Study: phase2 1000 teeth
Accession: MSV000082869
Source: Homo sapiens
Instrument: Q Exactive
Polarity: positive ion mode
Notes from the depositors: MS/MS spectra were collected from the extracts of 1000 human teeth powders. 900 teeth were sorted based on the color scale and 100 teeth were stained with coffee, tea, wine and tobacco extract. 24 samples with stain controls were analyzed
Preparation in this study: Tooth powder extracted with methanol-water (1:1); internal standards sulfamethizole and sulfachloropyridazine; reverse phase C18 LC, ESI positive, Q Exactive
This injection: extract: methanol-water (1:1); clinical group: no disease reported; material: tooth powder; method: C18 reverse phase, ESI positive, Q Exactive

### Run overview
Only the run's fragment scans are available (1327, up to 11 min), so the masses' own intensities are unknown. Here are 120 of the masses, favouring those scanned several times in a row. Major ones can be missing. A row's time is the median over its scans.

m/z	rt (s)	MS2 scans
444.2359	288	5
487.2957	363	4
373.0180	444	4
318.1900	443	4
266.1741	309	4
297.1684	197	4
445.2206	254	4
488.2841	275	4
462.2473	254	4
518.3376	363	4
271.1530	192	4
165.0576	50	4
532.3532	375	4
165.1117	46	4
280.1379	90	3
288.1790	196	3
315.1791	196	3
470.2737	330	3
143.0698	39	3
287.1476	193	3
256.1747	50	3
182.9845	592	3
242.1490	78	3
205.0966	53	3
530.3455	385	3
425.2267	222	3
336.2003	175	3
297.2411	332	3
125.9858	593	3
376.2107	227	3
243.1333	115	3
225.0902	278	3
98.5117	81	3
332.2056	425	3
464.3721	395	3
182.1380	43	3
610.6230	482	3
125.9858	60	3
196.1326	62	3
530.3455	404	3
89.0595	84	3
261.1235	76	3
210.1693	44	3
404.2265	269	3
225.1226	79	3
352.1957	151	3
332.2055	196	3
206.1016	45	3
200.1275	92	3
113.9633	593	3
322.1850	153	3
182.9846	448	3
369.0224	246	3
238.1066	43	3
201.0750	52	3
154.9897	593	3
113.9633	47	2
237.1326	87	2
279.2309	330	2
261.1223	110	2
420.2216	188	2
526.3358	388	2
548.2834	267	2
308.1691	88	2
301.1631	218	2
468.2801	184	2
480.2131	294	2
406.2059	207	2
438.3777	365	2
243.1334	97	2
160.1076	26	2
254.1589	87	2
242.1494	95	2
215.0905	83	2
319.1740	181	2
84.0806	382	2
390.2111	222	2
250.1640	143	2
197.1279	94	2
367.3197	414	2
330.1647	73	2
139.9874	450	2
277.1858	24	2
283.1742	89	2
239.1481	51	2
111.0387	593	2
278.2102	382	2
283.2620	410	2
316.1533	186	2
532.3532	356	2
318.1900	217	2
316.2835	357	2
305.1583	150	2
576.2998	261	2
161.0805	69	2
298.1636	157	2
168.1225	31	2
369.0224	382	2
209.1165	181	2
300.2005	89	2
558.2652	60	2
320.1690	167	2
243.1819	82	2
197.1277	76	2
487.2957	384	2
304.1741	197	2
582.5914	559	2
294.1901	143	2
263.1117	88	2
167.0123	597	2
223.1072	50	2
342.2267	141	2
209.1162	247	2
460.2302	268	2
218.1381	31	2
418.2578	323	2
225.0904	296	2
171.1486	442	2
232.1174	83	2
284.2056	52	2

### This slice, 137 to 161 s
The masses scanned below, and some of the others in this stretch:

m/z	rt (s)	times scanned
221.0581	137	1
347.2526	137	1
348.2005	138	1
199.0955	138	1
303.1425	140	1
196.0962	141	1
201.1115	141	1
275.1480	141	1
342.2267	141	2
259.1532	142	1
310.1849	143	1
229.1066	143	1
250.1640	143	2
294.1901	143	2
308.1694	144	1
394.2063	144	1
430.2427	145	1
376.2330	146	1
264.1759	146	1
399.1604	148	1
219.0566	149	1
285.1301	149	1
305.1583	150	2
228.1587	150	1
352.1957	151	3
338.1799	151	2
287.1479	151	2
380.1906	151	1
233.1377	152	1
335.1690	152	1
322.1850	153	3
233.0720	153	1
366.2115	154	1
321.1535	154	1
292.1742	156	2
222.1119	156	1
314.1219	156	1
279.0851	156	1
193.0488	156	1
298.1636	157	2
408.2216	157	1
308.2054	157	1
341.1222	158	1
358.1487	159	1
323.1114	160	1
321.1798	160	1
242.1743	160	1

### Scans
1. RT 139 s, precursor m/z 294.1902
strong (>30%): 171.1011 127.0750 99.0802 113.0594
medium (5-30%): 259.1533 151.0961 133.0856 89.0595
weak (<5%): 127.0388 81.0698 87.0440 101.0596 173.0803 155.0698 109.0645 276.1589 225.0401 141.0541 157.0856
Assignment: C13H28NO6+; most likely C13H24O6 as [M+NH4]+. No structure assigned.
Candidates for C13H24O6 [M+NH4]+, with the chance of each:
CC(=O)CCCCC(=O)OCCOCCOCCO (in silico), p=0.17
not listed, p=0.83
Peak formulas, by exact mass:
259.1533: C13H23O5+ loss of H2O + NH3
151.0961: C6H15O4+
133.0856: C6H13O3+
127.0750: C7H11O2+
113.0594: C6H9O2+
99.0802: C6H11O+
89.0595: C4H9O2+

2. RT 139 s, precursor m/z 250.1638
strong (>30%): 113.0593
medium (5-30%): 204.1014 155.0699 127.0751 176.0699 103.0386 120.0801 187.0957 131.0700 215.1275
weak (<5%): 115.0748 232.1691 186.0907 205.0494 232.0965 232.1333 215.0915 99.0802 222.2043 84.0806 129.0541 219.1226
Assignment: C11H24NO5+; most likely C11H20O5 as [M+NH4]+. No structure assigned.
Peak formulas, by exact mass:
215.1275: C11H19O4+ loss of H2O + NH3
187.0957: C9H15O4+
155.0699: C8H11O3+
131.0700: C6H11O3+
127.0751: C7H11O2+
115.0748: C6H11O2+
113.0593: C6H9O2+
103.0386: C4H7O3+

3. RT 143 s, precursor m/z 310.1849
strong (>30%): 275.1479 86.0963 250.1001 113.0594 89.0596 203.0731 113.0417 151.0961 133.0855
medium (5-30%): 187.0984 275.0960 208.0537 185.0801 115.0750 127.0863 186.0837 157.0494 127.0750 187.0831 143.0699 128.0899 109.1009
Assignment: Neutral losses: H2O + NH3 to 275.1479. Low-mass fragments fit 151.0961 C6H15O4+, 133.0855 C6H13O3+, 127.0863 C6H11N2O+, 127.0750 C7H11O2+, 115.0750 C6H11O2+, 113.0594 C6H9O2+, 109.1009 C8H13+, 89.0596 C4H9O2+, 86.0963 C5H12N+. Commonly read as 133.0855 (polyethylene glycol unit), 89.0596 (polyethylene glycol unit), 86.0963 (leucine or isoleucine immonium), though other structures fit.

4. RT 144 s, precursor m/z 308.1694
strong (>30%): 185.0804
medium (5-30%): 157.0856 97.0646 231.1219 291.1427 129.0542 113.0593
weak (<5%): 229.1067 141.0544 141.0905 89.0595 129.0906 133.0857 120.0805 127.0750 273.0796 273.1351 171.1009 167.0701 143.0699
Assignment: Best ion formula, uncertain: C13H26NO7+. A better scan would help confirm this. Much of the strong signal is not assigned to this ion.

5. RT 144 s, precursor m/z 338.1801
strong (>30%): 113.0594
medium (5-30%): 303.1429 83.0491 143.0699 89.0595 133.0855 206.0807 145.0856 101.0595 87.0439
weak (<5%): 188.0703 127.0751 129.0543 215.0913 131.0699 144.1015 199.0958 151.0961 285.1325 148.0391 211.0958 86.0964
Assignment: Best ion formula, uncertain: C14H28NO8+. Another ion of the same compound would help confirm this.
Peak formulas, by exact mass:
303.1429: C14H23O7+ loss of H2O + NH3
206.0807: C11H12NO3+
145.0856: C7H13O3+
143.0699: C7H11O3+
133.0855: C6H13O3+
129.0543: C6H9O3+
127.0751: C7H11O2+
113.0594: C6H9O2+
101.0595: C5H9O2+
89.0595: C4H9O2+
87.0439: C4H7O2+
83.0491: C5H7O+

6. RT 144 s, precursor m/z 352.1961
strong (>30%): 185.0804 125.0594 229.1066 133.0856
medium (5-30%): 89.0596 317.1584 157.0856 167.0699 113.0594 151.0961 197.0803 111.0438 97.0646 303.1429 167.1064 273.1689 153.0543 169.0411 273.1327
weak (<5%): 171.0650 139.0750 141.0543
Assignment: Neutral losses: H2O + NH3 to 317.1584. Low-mass fragments fit 157.0856 C8H13O3+, 151.0961 C6H15O4+, 133.0856 C6H13O3+, 125.0594 C7H9O2+, 113.0594 C6H9O2+, 111.0438 C6H7O2+, 97.0646 C6H9O+, 89.0596 C4H9O2+. Commonly read as 133.0856 (polyethylene glycol unit), 89.0596 (polyethylene glycol unit), though other structures fit. Tentative formulas, best first: C15H30NO8+, score 0.31.

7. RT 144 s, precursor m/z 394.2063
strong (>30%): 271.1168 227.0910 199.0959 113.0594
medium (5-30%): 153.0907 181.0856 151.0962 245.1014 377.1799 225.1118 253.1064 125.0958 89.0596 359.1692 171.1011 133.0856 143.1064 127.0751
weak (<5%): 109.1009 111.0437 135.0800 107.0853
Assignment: Low-mass fragments fit 171.1011 C9H15O3+, 151.0962 C6H15O4+, 143.1064 C8H15O2+, 133.0856 C6H13O3+, 127.0751 C7H11O2+, 125.0958 C8H13O+, 113.0594 C6H9O2+, 89.0596 C4H9O2+.

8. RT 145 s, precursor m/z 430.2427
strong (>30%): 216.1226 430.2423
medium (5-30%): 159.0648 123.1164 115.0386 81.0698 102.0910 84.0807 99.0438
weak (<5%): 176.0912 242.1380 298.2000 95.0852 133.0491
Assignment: [M+H]+ of C21H35NO8, probably COC(=O)CCC(=O)OCCN1C(C)(C)CC(OC(=O)CCC(=O)OC)CC1(C)C.
Candidates for C21H35NO8 [M+H]+, with the chance of each:
COC(=O)CCC(=O)OCCN1C(C)(C)CC(OC(=O)CCC(=O)OC)CC1(C)C, p=0.78
not listed, p=0.22
Peak formulas, by exact mass:
430.2423: precursor
242.1380: C12H20NO4+
216.1226: C10H18NO4+
176.0912: C7H14NO4+
159.0648: C7H11O4+ from *CCOC(=O)CCC(=O)OC
123.1164: C9H15+
115.0386: C5H7O3+ from *C(=O)CCC(=O)OC
102.0910: C5H12NO+
99.0438: C5H7O2+
84.0807: C5H10N+ tetrahydropyridinium (piperidine type)
81.0698: C6H9+

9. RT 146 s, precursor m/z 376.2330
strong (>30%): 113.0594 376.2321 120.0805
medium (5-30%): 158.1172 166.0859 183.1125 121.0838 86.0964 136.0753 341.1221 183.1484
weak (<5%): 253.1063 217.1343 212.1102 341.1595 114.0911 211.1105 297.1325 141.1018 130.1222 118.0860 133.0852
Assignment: Low-mass fragments fit 158.1172 C8H16NO2+, 136.0753 C8H10NO+, 120.0805 C8H10N+, 113.0594 C6H9O2+, 86.0964 C5H12N+. Commonly read as 120.0805 (phenylalanine immonium), though other structures fit.

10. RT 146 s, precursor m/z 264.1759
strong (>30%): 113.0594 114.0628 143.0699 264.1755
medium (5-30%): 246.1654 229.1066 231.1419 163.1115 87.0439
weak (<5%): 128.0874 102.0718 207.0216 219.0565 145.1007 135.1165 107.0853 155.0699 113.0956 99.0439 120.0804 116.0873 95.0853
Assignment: Neutral losses: H2O to 246.1654. Low-mass fragments fit 87.0439 C4H7O2+.

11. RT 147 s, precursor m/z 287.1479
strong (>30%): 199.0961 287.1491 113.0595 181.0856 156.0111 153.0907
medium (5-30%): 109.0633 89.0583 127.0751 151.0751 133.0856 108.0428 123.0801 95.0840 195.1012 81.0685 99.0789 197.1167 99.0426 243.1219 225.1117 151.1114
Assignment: Best ion formula, uncertain: C14H23O6+. The call may need more than this one scan.
Candidates for C14H22O6 [M+H]+, with the chance of each:
C=C(C)C(=O)OCCOCCOCCOC(=O)C(=C)C, p=0.37
not listed, p=0.63
Peak formulas, by exact mass:
287.1491: precursor
243.1219: C12H19O5+ loss of C2H4O
225.1117: C12H17O4+ loss of C2H6O2
199.0961: C10H15O4+ loss of C4H8O2
197.1167: C11H17O3+ loss of C3H6O3
195.1012: C11H15O3+ loss of C3H8O3
181.0856: C10H13O3+
153.0907: C9H13O2+
151.1114: C10H15O+
151.0751: C9H11O2+
133.0856: C6H13O3+
127.0751: C7H11O2+
123.0801: C8H11O+
113.0595: C6H9O2+

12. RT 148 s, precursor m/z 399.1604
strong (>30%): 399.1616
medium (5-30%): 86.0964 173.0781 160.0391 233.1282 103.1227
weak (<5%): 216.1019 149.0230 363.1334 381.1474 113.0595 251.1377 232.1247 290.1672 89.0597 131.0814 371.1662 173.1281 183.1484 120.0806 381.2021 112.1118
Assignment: Low-mass fragments fit 173.1281 C8H17N2O2+, 131.0814 C5H11N2O2+, 120.0806 C8H10N+, 113.0595 C6H9O2+, 112.1118 C7H14N+, 103.1227 C5H15N2+, 89.0597 C4H9O2+, 86.0964 C5H12N+. Commonly read as 86.0964 (leucine or isoleucine immonium), though other structures fit. Tentative formulas, best first: C15H23N6O7+, score 0.40.

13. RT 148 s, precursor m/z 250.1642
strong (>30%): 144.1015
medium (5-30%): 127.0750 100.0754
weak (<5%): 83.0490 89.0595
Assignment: C11H24NO5+; most likely C11H23NO5 as [M+H]+. No structure assigned.
Candidates for C11H23NO5 [M+H]+, with the chance of each:
2-[2-(2-hydroxyethoxy)ethoxy]ethyl 5-aminopentanoate, NCCCCC(=O)OCCOCCOCCO, p=0.48
not listed, p=0.52
Peak formulas, by exact mass:
144.1015: C7H14NO2+
127.0750: C7H11O2+
100.0754: C5H10NO+

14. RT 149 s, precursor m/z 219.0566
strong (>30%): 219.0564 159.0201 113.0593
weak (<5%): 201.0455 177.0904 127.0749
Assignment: Best ion formula, uncertain: C12H12O2P+.

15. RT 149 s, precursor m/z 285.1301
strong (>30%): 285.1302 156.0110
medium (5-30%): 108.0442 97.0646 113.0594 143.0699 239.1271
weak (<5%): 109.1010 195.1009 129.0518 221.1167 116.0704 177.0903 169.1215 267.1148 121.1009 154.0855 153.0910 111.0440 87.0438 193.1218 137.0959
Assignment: Best ion formula, uncertain: C12H22NaO6+. Another ion of the same compound would help confirm this.

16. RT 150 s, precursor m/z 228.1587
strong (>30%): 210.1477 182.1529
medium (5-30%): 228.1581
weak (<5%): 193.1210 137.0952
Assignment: C12H22NO3+; most likely C12H21NO3 as [M+H]+. No structure assigned.
Candidates for C12H21NO3 [M+H]+, with the chance of each:
CN(C)C(=O)C1CCC(C)(C(=O)O)C1(C)C, p=0.37
not listed, p=0.63
Peak formulas, by exact mass:
228.1581: precursor
210.1477: C12H20NO2+ loss of H2O
182.1529: C11H20NO+ loss of CH2O2

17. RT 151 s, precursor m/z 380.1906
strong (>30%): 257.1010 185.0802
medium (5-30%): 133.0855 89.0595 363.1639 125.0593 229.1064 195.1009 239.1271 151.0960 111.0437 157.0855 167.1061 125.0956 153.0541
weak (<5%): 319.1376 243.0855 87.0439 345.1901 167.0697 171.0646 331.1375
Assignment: C16H30NO9+; most likely C16H26O9 as [M+NH4]+. No structure assigned.
Peak formulas, by exact mass:
363.1639: C16H27O9+ loss of NH3
319.1376: C14H23O8+ loss of C2H7NO
239.1271: C13H19O4+
229.1064: C11H17O5+
195.1009: C11H15O3+
185.0802: C9H13O4+
167.1061: C10H15O2+
157.0855: C8H13O3+
153.0541: C8H9O3+
151.0960: C6H15O4+
133.0855: C6H13O3+
125.0956: C8H13O+
125.0593: C7H9O2+
111.0437: C6H7O2+
89.0595: C4H9O2+

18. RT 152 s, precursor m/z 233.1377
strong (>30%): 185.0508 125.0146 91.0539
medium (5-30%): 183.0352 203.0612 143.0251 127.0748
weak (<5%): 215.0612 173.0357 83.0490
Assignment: The ion is C11H21O5+. A better scan would help confirm this.

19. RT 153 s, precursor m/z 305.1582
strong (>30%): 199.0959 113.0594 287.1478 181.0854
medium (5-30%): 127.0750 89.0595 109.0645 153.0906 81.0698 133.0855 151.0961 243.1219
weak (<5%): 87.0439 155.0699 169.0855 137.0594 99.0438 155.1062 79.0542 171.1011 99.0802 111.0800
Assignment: C14H25O7+; most likely C14H24O7 as [M+H]+. No structure assigned.
Peak formulas, by exact mass:
287.1478: C14H23O6+ loss of H2O
243.1219: C12H19O5+ loss of C2H6O2
199.0959: C10H15O4+
155.0699: C8H11O3+
153.0906: C9H13O2+
151.0961: C6H15O4+
133.0855: C6H13O3+
127.0750: C7H11O2+
113.0594: C6H9O2+
109.0645: C7H9O+
89.0595: C4H9O2+
87.0439: C4H7O2+
81.0698: C6H9+

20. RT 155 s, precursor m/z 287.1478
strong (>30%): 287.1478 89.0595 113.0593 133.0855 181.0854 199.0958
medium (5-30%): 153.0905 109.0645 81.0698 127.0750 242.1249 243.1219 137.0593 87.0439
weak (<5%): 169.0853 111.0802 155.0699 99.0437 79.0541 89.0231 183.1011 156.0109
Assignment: Comes out with scan 19, and together they fit one molecule, C14H24O7, as [M+H]+ there and [M+H-H2O]+ here. The ion is then C14H23O6+.
Peak formulas, by exact mass:
287.1478: precursor
243.1219: C12H19O5+ loss of C2H4O
199.0958: C10H15O4+ loss of C4H8O2
181.0854: C10H13O3+
153.0905: C9H13O2+
137.0593: C8H9O2+
133.0855: C6H13O3+
127.0750: C7H11O2+
113.0593: C6H9O2+
109.0645: C7H9O+
89.0595: C4H9O2+
87.0439: C4H7O2+
81.0698: C6H9+

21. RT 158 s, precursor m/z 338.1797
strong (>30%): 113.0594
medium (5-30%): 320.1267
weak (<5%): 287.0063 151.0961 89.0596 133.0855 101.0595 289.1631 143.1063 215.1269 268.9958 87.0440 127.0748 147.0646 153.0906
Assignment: C14H28NO8+; most likely C14H24O8 as [M+NH4]+. No structure assigned.
Peak formulas, by exact mass:
113.0594: C6H9O2+

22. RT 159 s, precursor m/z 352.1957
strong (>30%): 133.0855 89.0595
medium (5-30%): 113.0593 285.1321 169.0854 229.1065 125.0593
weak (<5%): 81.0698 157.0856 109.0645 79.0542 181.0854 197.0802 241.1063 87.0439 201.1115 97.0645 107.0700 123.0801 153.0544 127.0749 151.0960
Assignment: Tentative formulas, best first: C15H30NO8+, score 0.73. If right, neutral C15H26O8, [M+NH4]+. Under C15H30NO8+: fragment formulas: 285.1321 C14H21O6+, 169.0854 C9H13O3+, 133.0855 C6H13O3+, 125.0593 C7H9O2+, 113.0593 C6H9O2+, 89.0595 C4H9O2+.

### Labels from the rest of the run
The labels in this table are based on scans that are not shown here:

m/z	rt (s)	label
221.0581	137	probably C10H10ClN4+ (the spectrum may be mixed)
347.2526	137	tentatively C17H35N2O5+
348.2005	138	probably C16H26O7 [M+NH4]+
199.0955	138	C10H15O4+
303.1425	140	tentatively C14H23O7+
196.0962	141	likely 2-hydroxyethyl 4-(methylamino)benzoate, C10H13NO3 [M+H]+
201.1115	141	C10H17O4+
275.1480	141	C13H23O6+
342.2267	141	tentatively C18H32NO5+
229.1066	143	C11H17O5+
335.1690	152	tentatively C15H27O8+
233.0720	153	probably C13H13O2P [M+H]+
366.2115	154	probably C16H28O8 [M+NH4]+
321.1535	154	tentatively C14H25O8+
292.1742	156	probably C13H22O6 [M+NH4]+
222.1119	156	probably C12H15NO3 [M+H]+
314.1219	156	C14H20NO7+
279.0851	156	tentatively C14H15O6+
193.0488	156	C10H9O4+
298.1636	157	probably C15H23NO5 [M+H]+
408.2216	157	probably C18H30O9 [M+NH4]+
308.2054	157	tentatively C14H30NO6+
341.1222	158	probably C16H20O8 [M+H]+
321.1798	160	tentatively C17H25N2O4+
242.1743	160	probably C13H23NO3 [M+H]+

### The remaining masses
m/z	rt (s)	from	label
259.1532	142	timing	probably [M+H-H2O]+ of the molecule that gives 294.1901 (C13H24O6)
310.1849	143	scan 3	unknown
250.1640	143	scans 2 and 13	probably C11H20O5 [M+NH4]+
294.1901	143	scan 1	probably C13H24O6 [M+NH4]+
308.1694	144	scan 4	tentatively C13H26NO7+ (the spectrum may be mixed)
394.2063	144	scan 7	unknown
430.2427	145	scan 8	likely COC(=O)CCC(=O)OCCN1C(C)(C)CC(OC(=O)CCC(=O)OC)CC1(C)C, C21H35NO8 [M+H]+, usually a lab contaminant
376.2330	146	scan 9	unknown
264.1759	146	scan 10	unknown
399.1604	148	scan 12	unknown
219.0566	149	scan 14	tentatively C12H12O2P+
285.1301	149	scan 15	tentatively C12H22NaO6+
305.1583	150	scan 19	probably C14H24O7 [M+H]+
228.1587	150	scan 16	probably C12H21NO3 [M+H]+
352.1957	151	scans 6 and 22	unknown
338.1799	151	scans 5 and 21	probably C14H24O8 [M+NH4]+
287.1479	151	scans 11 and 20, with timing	probably [M+H-H2O]+ of the molecule that gives 305.1583 (C14H24O7)
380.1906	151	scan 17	probably C16H26O9 [M+NH4]+
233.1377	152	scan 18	probably C11H21O5+
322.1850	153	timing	probably [M+NH4]+ of the molecule that gives 305.1583 (C14H24O7)
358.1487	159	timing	probably [M+NH4]+ of the molecule that gives 341.1222 (C16H20O8)
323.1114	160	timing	probably [M+H-H2O]+ of the molecule that gives 341.1222 (C16H20O8)

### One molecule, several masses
- At 143 s, 2 masses probably come from one molecule, C13H24O6: 294.1901 [M+NH4]+ and 259.1532 [M+H-H2O]+.
- At 150 s, 3 masses probably come from one molecule, C14H24O7: 305.1583 [M+H]+, 322.1850 [M+NH4]+ and 287.1479 [M+H-H2O]+.
- At 158 s, 3 masses probably come from one molecule, C16H20O8: 341.1222 [M+H]+, 358.1487 [M+NH4]+ and 323.1114 [M+H-H2O]+.